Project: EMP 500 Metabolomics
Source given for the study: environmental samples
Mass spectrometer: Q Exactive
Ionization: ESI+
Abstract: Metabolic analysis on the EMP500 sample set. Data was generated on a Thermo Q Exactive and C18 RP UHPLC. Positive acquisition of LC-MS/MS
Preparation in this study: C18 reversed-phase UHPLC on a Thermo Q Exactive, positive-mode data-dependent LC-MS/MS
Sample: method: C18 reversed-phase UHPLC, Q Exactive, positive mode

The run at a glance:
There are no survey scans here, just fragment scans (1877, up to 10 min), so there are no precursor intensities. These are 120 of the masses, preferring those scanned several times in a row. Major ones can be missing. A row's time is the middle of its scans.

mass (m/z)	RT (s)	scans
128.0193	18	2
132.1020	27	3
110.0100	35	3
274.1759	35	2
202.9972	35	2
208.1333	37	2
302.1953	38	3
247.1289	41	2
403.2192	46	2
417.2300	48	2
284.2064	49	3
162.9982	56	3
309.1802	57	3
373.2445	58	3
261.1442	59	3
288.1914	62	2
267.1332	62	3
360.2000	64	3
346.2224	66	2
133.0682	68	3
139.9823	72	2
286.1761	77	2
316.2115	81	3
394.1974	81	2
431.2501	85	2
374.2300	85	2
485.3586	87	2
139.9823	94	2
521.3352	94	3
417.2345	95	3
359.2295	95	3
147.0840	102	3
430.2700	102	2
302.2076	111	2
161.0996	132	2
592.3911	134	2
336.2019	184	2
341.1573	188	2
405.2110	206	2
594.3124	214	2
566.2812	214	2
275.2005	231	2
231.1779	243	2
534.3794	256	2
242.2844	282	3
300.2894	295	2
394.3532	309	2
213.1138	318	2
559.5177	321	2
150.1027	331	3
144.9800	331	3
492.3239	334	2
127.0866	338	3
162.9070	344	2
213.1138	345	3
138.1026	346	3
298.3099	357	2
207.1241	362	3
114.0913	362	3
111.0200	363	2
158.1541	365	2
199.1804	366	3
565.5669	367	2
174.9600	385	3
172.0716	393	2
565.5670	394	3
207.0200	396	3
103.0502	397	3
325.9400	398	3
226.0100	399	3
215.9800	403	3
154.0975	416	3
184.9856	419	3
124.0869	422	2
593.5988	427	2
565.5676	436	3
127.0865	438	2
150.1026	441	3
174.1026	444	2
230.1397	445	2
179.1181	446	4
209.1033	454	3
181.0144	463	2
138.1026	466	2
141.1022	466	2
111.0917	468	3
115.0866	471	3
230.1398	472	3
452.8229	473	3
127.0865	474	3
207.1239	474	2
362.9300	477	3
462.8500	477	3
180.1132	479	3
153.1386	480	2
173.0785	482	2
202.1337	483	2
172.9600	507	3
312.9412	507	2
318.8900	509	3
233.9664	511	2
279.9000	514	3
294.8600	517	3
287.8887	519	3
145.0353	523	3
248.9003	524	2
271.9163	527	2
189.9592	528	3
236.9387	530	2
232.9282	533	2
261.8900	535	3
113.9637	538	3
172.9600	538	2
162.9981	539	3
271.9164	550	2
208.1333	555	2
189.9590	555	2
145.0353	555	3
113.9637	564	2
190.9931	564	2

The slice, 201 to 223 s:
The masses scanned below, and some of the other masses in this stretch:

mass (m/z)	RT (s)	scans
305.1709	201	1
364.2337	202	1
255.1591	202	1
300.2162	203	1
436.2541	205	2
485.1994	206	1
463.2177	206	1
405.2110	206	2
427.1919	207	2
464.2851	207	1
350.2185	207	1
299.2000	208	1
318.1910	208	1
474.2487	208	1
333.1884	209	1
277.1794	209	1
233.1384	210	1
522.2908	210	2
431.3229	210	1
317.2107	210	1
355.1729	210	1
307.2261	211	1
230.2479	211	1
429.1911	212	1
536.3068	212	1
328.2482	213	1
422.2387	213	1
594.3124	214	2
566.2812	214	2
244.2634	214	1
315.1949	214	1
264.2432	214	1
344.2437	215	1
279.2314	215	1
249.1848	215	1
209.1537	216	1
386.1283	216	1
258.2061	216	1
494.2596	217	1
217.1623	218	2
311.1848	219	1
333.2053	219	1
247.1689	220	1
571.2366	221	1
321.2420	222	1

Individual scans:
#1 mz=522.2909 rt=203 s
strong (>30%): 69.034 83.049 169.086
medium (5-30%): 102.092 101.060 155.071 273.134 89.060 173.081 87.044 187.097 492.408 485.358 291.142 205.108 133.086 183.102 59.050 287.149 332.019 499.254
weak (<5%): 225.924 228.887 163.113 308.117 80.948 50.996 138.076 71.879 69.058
The ion is C24H44NO11+. Confidence 0.94. Class: Carboxylic acids and derivatives.
Peak formulas, by exact mass:
  59.050 C3H7O+
  69.034 C4H5O+
  83.049 C5H7O+
  87.044 C4H7O2+
  89.060 C4H9O2+
  101.060 C5H9O2+
  133.086 C6H13O3+
  155.071 C8H11O3+
  163.113 C11H15O+
  169.086 C9H13O3+
  173.081 C8H13O4+
  183.102 C10H15O3+
  187.097 C9H15O4+
  205.108 C9H17O5+
  273.134 C13H21O6+
  287.149 C14H23O6+

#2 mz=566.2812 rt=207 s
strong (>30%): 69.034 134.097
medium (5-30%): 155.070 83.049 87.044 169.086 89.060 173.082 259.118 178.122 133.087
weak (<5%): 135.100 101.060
The ion is C25H44NO13+. Confidence 0.99. Class: Carboxylic acids and derivatives.
Peak formulas, by exact mass:
  69.034 C4H5O+
  83.049 C5H7O+
  87.044 C4H7O2+
  89.060 C4H9O2+
  133.087 C6H13O3+
  155.070 C8H11O3+
  169.086 C9H13O3+
  173.082 C8H13O4+
  178.122 C11H16NO+
  259.118 C12H19O6+

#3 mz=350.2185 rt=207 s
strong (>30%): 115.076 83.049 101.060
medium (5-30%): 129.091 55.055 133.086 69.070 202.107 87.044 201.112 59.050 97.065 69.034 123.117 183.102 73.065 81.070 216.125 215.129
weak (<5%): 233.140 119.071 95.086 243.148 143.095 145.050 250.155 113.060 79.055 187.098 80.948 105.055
C16H32NO7+; most likely C16H28O7 as [M+NH4]+. No structure assigned. Confidence 0.95.
Peak formulas, by exact mass:
  55.055 C4H7+
  59.050 C3H7O+
  69.034 C4H5O+
  69.070 C5H9+
  73.065 C4H9O+
  81.070 C6H9+
  83.049 C5H7O+
  87.044 C4H7O2+
  95.086 C7H11+
  97.065 C6H9O+
  101.060 C5H9O2+
  115.076 C6H11O2+
  119.071 C5H11O3+
  123.117 C9H15+
  129.091 C7H13O2+
  133.086 C6H13O3+
  145.050 C6H9O4+
  183.102 C10H15O3+
  201.112 C10H17O4+ (C6H15NO3 lost)
  202.107 C9H16NO4+ (C7H16O3 lost)
  215.129 C11H19O4+ (C5H13NO3 lost)
  233.140 C11H21O5+ (C5H11NO2 lost)

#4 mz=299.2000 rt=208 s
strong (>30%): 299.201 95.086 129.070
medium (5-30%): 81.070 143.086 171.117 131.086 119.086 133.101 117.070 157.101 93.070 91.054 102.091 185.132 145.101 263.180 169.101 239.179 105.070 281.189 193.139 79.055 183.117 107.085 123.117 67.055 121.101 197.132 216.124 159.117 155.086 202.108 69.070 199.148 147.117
The ion is C20H27O2+. Confidence 1.00.
Peak formulas, by exact mass:
  67.055 C5H7+
  69.070 C5H9+
  79.055 C6H7+
  81.070 C6H9+
  91.054 C7H7+
  93.070 C7H9+
  95.086 C7H11+
  105.070 C8H9+ (C12H18O2 lost)
  107.085 C8H11+ (C12H16O2 lost)
  117.070 C9H9+ (C11H18O2 lost)
  119.086 C9H11+ (C11H16O2 lost)
  121.101 C9H13+ (C11H14O2 lost)
  123.117 C9H15+ (C11H12O2 lost)
  129.070 C10H9+ (C10H18O2 lost)
  131.086 C10H11+ (C10H16O2 lost)
  133.101 C10H13+ (C10H14O2 lost)
  143.086 C11H11+ (C9H16O2 lost)
  145.101 C11H13+ (C9H14O2 lost)
  147.117 C11H15+ (C9H12O2 lost)
  155.086 C12H11+ (C8H16O2 lost)
  157.101 C12H13+ (C8H14O2 lost)
  159.117 C12H15+ (C8H12O2 lost)
  169.101 C13H13+ (C7H14O2 lost)
  171.117 C13H15+ (C7H12O2 lost)
  183.117 C14H15+ (C6H12O2 lost)
  185.132 C14H17+ (C6H10O2 lost)
  197.132 C15H17+ (C5H10O2 lost)
  199.148 C15H19+ (C5H8O2 lost)
  239.179 C18H23+ (C2H4O2 lost)
  263.180 C20H23+ (2 H2O lost)
  281.189 C20H25O+ (H2O lost)
  299.201 C20H27O2+ precursor

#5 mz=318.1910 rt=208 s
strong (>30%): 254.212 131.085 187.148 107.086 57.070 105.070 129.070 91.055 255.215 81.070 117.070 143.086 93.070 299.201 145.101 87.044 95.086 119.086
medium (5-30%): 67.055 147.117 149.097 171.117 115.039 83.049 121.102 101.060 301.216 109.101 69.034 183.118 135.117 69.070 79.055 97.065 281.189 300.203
Ion formula probably C15H28NO6+. This spectrum alone may not be enough to confirm it. Confidence 0.75.
Peak formulas, by exact mass:
  57.070 C4H9+
  67.055 C5H7+
  69.034 C4H5O+
  69.070 C5H9+
  79.055 C6H7+
  81.070 C6H9+
  83.049 C5H7O+
  87.044 C4H7O2+
  91.055 C7H7+
  93.070 C7H9+
  95.086 C7H11+
  97.065 C6H9O+
  101.060 C5H9O2+
  105.070 C8H9+
  107.086 C8H11+
  109.101 C8H13+
  115.039 C5H7O3+
  117.070 C9H9+
  119.086 C9H11+
  121.102 C9H13+ (C6H15NO6 lost)
  129.070 C10H9+
  131.085 C10H11+
  135.117 C10H15+ (C5H13NO6 lost)
  143.086 C11H11+
  145.101 C11H13+
  147.117 C11H15+
  149.097 C10H13O+
  171.117 C13H15+
  183.118 C14H15+
  187.148 C14H19+

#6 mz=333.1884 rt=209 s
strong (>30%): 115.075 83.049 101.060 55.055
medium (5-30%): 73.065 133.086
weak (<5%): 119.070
C16H29O7+; most likely C16H28O7 as [M+H]+. No structure assigned. Confidence 0.99. Class: Fatty Acyls.
Peak formulas, by exact mass:
  55.055 C4H7+
  73.065 C4H9O+
  83.049 C5H7O+
  101.060 C5H9O2+
  115.075 C6H11O2+
  119.070 C5H11O3+
  133.086 C6H13O3+

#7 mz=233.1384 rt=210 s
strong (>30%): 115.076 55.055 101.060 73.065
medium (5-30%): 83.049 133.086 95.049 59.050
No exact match. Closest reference: Ethylene glycol diglycidyl ether, C(COCC1CO1)OCC1CO1 ([M+H]+ 175.0965), shifted by +58.0419 (+C3H6O). Formula C11H20O5, [M+H]+. The link is tentative.
Peak formulas, by exact mass:
  55.055 C4H7+ (C7H14O5 lost)
  59.050 C3H7O+ (C8H14O4 lost)
  73.065 C4H9O+ (C7H12O4 lost)
  83.049 C5H7O+ (C6H14O4 lost)
  101.060 C5H9O2+ (C6H12O3 lost)
  115.076 C6H11O2+ (C5H10O3 lost)
  133.086 C6H13O3+ (C5H8O2 lost)

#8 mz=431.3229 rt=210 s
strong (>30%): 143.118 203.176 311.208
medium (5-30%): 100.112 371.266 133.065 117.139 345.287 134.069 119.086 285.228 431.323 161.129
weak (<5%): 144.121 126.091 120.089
C21H43N4O5+; most likely C21H42N4O5 as [M+H]+. No structure assigned. Confidence 0.98.
Peak formulas, by exact mass:
  100.112 C6H14N+
  117.139 C6H17N2+
  119.086 C9H11+
  133.065 C9H9O+
  143.118 C7H15N2O+
  161.129 C7H17N2O2+
  203.176 C10H23N2O2+
  285.228 C14H29N4O2+ (C7H14O3 lost)
  345.287 C17H37N4O3+ (C4H6O2 lost)
  371.266 C18H35N4O4+ (C3H8O lost)
  431.323 C21H43N4O5+ precursor

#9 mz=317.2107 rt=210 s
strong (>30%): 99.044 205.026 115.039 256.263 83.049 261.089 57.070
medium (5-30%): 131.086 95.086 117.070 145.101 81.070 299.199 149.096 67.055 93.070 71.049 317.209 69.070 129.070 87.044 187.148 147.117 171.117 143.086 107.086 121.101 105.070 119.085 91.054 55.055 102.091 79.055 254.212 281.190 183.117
The ion is C20H29O3+. Confidence 1.00.
Peak formulas, by exact mass:
  55.055 C4H7+
  57.070 C4H9+
  67.055 C5H7+
  69.070 C5H9+
  71.049 C4H7O+
  79.055 C6H7+
  81.070 C6H9+
  83.049 C5H7O+
  87.044 C4H7O2+
  91.054 C7H7+
  93.070 C7H9+
  95.086 C7H11+
  99.044 C5H7O2+
  105.070 C8H9+
  107.086 C8H11+
  115.039 C5H7O3+
  117.070 C9H9+
  119.085 C9H11+ (C11H18O3 lost)
  121.101 C9H13+ (C11H16O3 lost)
  129.070 C10H9+ (C10H20O3 lost)
  131.086 C10H11+ (C10H18O3 lost)
  143.086 C11H11+ (C9H18O3 lost)
  145.101 C11H13+ (C9H16O3 lost)
  147.117 C11H15+ (C9H14O3 lost)
  149.096 C10H13O+ (C10H16O2 lost)
  171.117 C13H15+ (C7H14O3 lost)
  183.117 C14H15+ (C6H14O3 lost)
  187.148 C14H19+ (C6H10O3 lost)
  281.190 C20H25O+ (2 H2O lost)
  299.199 C20H27O2+ (H2O lost)
  317.209 C20H29O3+ precursor

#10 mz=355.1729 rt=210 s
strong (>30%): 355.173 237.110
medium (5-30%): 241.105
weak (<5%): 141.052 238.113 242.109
Comes out with scan 3, and together they fit one molecule, C16H28O7, as [M+NH4]+ there and [M+Na]+ here. That would make the ion C16H28NaO7+.
Peak formulas, by exact mass:
  141.052 C5H10NaO3+
  237.110 C11H18NaO4+ (C5H10O3 lost)
  241.105 C10H18NaO5+ (C6H10O2 lost)
  355.173 C16H28NaO7+ precursor
Ranked candidates for C16H28O7 [M+Na]+:
  COC(=O)C(OC(=O)C(OC(=O)C(O)C(C)C)C(C)C)C(C)C 9%
  CCCCC(O)C(=O)OC(=O)C(CCC)OC(=O)C(O)C(C)C 3%
  something else 88%

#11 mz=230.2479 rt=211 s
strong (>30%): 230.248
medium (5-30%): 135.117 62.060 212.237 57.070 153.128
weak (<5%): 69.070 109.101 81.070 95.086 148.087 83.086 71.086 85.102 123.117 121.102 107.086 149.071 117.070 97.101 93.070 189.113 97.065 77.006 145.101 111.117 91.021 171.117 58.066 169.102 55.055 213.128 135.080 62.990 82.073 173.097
Ion formula probably C14H32NO+. Confidence 0.83.
Peak formulas, by exact mass:
  55.055 C4H7+
  57.070 C4H9+ (C10H23NO lost)
  58.066 C3H8N+ (C11H24O lost)
  62.060 C2H8NO+ (C12H24 lost)
  69.070 C5H9+
  71.086 C5H11+ (C9H21NO lost)
  81.070 C6H9+
  83.086 C6H11+
  85.102 C6H13+ (C8H19NO lost)
  95.086 C7H11+
  97.101 C7H13+
  109.101 C8H13+
  111.117 C8H15+
  123.117 C9H15+
  212.237 C14H30N+ (H2O lost)
  230.248 C14H32NO+ precursor

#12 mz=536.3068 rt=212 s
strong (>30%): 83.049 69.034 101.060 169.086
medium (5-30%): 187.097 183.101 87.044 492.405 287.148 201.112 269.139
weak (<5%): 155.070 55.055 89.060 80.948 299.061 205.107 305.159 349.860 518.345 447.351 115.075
C25H46NO11+; most likely C25H42O11 as [M+NH4]+. No structure assigned. Confidence 0.94. Class: Carboxylic acids and derivatives.
Peak formulas, by exact mass:
  55.055 C4H7+
  69.034 C4H5O+
  83.049 C5H7O+
  87.044 C4H7O2+
  89.060 C4H9O2+
  101.060 C5H9O2+
  155.070 C8H11O3+
  169.086 C9H13O3+
  183.101 C10H15O3+
  187.097 C9H15O4+
  201.112 C10H17O4+
  205.107 C9H17O5+
  269.139 C14H21O5+
  287.148 C14H23O6+
  299.061 C9H15O11+

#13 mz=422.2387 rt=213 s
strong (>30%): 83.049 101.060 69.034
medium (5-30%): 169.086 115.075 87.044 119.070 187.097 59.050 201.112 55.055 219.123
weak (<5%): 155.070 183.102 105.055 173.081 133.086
C19H36NO9+; most likely C19H32O9 as [M+NH4]+. No structure assigned. Confidence 0.97.
Peak formulas, by exact mass:
  55.055 C4H7+
  59.050 C3H7O+
  69.034 C4H5O+
  83.049 C5H7O+
  87.044 C4H7O2+
  101.060 C5H9O2+
  105.055 C4H9O3+
  115.075 C6H11O2+
  119.070 C5H11O3+
  155.070 C8H11O3+
  169.086 C9H13O3+
  183.102 C10H15O3+
  187.097 C9H15O4+
  201.112 C10H17O4+
  219.123 C10H19O5+

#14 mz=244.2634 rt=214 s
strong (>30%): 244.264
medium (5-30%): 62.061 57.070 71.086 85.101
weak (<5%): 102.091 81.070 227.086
C15H34NO+; most likely C15H33NO as [M+H]+. No structure assigned. Confidence 0.99.
Peak formulas, by exact mass:
  57.070 C4H9+ (C11H25NO lost)
  62.061 C2H8NO+ (C13H26 lost)
  71.086 C5H11+ (C10H23NO lost)
  81.070 C6H9+
  85.101 C6H13+ (C9H21NO lost)
  102.091 C5H12NO+ (C10H22 lost)
  244.264 C15H34NO+ precursor
Ranked candidates for C15H33NO [M+H]+:
  2-(tridecan-2-ylamino)ethanol, CCCCCCCCCCCC(C)NCCO 16%
  something else 84%

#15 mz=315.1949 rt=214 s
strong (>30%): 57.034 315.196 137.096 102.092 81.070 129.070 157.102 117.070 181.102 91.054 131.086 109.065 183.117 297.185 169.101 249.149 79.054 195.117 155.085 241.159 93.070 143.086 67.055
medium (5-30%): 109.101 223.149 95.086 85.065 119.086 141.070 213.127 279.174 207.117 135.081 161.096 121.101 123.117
The ion is C20H27O3+. Confidence 1.00.
Peak formulas, by exact mass:
  57.034 C3H5O+
  67.055 C5H7+
  79.054 C6H7+
  81.070 C6H9+
  85.065 C5H9O+
  91.054 C7H7+
  93.070 C7H9+
  95.086 C7H11+
  109.065 C7H9O+
  109.101 C8H13+
  117.070 C9H9+ (C11H18O3 lost)
  119.086 C9H11+ (C11H16O3 lost)
  121.101 C9H13+ (C11H14O3 lost)
  123.117 C9H15+ (C11H12O3 lost)
  129.070 C10H9+ (C10H18O3 lost)
  131.086 C10H11+ (C10H16O3 lost)
  135.081 C9H11O+ (C11H16O2 lost)
  137.096 C9H13O+ (C11H14O2 lost)
  141.070 C11H9+ (C9H18O3 lost)
  143.086 C11H11+ (C9H16O3 lost)
  155.085 C12H11+ (C8H16O3 lost)
  157.102 C12H13+ (C8H14O3 lost)
  161.096 C11H13O+ (C9H14O2 lost)
  169.101 C13H13+ (C7H14O3 lost)
  181.102 C14H13+ (C6H14O3 lost)
  183.117 C14H15+ (C6H12O3 lost)
  195.117 C15H15+ (C5H12O3 lost)
  213.127 C15H17O+ (C5H10O2 lost)
  223.149 C17H19+ (C3H8O3 lost)
  241.159 C17H21O+ (C3H6O2 lost)
  249.149 C15H21O3+ (C5H6 lost)
  279.174 C20H23O+ (2 H2O lost)
  297.185 C20H25O2+ (H2O lost)
  315.196 C20H27O3+ precursor

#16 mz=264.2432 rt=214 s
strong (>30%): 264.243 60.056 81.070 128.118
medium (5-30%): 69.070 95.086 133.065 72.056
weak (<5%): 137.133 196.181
C16H30N3+; most likely C16H29N3 as [M+H]+. No structure assigned. Confidence 0.92.
Peak formulas, by exact mass:
  69.070 C5H9+ (C11H21N3 lost)
  81.070 C6H9+ (C10H21N3 lost)
  95.086 C7H11+ (C9H19N3 lost)
  128.118 C6H14N3+ (C10H16 lost)
  137.133 C10H17+ (C6H13N3 lost)
  196.181 C11H22N3+ (C5H8 lost)
  264.243 C16H30N3+ precursor
Ranked candidates for C16H29N3 [M+H]+:
  CC(C)=CCCC(C)=CCN(CC=C(C)C)C(=N)N (in silico) 14%
  CC(C)=CCCC(C)=CCN=C(N)NCC=C(C)C (in silico) 6%
  something else 80%

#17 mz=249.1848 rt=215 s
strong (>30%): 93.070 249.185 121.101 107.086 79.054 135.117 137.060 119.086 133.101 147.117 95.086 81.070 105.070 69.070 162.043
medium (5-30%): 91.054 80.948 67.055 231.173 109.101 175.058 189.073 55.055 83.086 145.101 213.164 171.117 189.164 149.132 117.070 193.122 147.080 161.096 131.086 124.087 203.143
The ion is C16H25O2+. Confidence 1.00.
Peak formulas, by exact mass:
  55.055 C4H7+ (C12H18O2 lost)
  67.055 C5H7+ (C11H18O2 lost)
  69.070 C5H9+ (C11H16O2 lost)
  79.054 C6H7+ (C10H18O2 lost)
  81.070 C6H9+ (C10H16O2 lost)
  83.086 C6H11+ (C10H14O2 lost)
  91.054 C7H7+ (C9H18O2 lost)
  93.070 C7H9+ (C9H16O2 lost)
  95.086 C7H11+ (C9H14O2 lost)
  105.070 C8H9+ (C8H16O2 lost)
  107.086 C8H11+ (C8H14O2 lost)
  109.101 C8H13+ (C8H12O2 lost)
  117.070 C9H9+ (C7H16O2 lost)
  119.086 C9H11+ (C7H14O2 lost)
  121.101 C9H13+ (C7H12O2 lost)
  131.086 C10H11+ (C6H14O2 lost)
  133.101 C10H13+ (C6H12O2 lost)
  135.117 C10H15+ (C6H10O2 lost)
  137.060 C8H9O2+ (C8H16 lost)
  145.101 C11H13+ (C5H12O2 lost)
  147.080 C10H11O+ (C6H14O lost)
  147.117 C11H15+ (C5H10O2 lost)
  149.132 C11H17+ (C5H8O2 lost)
  161.096 C11H13O+ (C5H12O lost)
  171.117 C13H15+
  189.164 C14H21+ (C2H4O2 lost)
  193.122 C12H17O2+ (C4H8 lost)
  203.143 C14H19O+ (C2H6O lost)
  213.164 C16H21+ (2 H2O lost)
  249.185 C16H25O2+ precursor

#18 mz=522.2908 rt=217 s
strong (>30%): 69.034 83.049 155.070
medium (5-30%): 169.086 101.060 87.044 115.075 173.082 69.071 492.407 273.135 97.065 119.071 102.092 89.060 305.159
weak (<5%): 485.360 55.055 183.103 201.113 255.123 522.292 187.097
C24H44NO11+; most likely C24H40O11 as [M+NH4]+. No structure assigned. Confidence 0.94. Class: Carboxylic acids and derivatives.
Peak formulas, by exact mass:
  55.055 C4H7+
  69.034 C4H5O+
  69.071 C5H9+
  83.049 C5H7O+
  87.044 C4H7O2+
  89.060 C4H9O2+
  97.065 C6H9O+
  101.060 C5H9O2+
  115.075 C6H11O2+
  119.071 C5H11O3+
  155.070 C8H11O3+
  169.086 C9H13O3+
  173.082 C8H13O4+
  183.103 C10H15O3+
  273.135 C13H21O6+
  305.159 C14H25O7+
  522.292 C24H44NO11+ precursor

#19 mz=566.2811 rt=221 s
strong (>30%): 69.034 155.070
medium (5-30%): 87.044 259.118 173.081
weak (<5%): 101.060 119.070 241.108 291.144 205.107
C25H44NO13+; most likely C25H40O13 as [M+NH4]+. No structure assigned. Confidence 0.99.
Peak formulas, by exact mass:
  69.034 C4H5O+
  87.044 C4H7O2+
  101.060 C5H9O2+
  119.070 C5H11O3+
  155.070 C8H11O3+
  173.081 C8H13O4+
  259.118 C12H19O6+
Ranked candidates for C25H40O13 [M+NH4]+:
  COC(=O)CC(C)OC(=O)CC(C)OC(=O)CC(C)OC(=O)CC(C)OC(=O)CC(C)OC(=O)CC(C)O (in silico) 20%
  something else 80%

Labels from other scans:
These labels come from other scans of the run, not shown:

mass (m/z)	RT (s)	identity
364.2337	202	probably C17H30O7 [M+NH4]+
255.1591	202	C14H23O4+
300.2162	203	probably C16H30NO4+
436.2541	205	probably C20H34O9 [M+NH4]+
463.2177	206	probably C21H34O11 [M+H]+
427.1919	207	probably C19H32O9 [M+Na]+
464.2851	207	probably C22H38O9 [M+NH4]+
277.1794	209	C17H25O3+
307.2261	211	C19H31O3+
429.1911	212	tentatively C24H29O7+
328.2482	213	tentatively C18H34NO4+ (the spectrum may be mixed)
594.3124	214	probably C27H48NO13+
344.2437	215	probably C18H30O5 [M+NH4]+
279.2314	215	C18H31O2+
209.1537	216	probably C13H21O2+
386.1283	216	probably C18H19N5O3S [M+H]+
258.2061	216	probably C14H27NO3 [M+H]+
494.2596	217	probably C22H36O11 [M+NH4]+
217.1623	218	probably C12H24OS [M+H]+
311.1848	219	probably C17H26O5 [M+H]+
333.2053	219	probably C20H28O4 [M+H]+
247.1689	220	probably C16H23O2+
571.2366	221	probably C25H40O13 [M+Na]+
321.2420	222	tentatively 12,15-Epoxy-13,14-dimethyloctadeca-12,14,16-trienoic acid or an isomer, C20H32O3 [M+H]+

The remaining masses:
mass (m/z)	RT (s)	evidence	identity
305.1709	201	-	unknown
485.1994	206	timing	probably [M+Na]+ of the molecule that gives 463.2177 (C21H34O11)
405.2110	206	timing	probably [M+H]+ of the molecule that gives 427.1919 (C19H32O9)
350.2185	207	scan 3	probably C16H28O7 [M+NH4]+
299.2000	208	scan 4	C20H27O2+
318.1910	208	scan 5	tentatively C15H28NO6+
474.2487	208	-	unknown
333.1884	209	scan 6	probably C16H28O7 [M+H]+
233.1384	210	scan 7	probably C11H20O5 [M+H]+
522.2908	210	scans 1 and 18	probably C24H40O11 [M+NH4]+
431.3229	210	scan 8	probably C21H42N4O5 [M+H]+
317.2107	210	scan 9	C20H29O3+
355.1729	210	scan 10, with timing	probably [M+Na]+ of the molecule that gives 350.2185 (C16H28O7)
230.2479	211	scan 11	tentatively C14H32NO+
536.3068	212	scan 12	probably C25H42O11 [M+NH4]+
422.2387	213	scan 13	probably C19H32O9 [M+NH4]+
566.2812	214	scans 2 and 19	probably C25H40O13 [M+NH4]+
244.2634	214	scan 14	probably C15H33NO [M+H]+
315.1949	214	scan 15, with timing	probably [M+H-H2O]+ of the molecule that gives 333.2053 (C20H28O4)
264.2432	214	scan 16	probably C16H29N3 [M+H]+
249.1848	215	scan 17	C16H25O2+

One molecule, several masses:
- At 206 s, 2 masses probably come from one molecule, C21H34O11: 463.2177 [M+H]+ and 485.1994 [M+Na]+.
- At 207 s, 2 masses probably come from one molecule, C19H32O9: 427.1919 [M+Na]+ and 405.2110 [M+H]+.
- At 207 s, 2 masses probably come from one molecule, C16H28O7: 350.2185 [M+NH4]+ and 355.1729 [M+Na]+.
- At 219 s, 2 masses probably come from one molecule, C20H28O4: 333.2053 [M+H]+ and 315.1949 [M+H-H2O]+.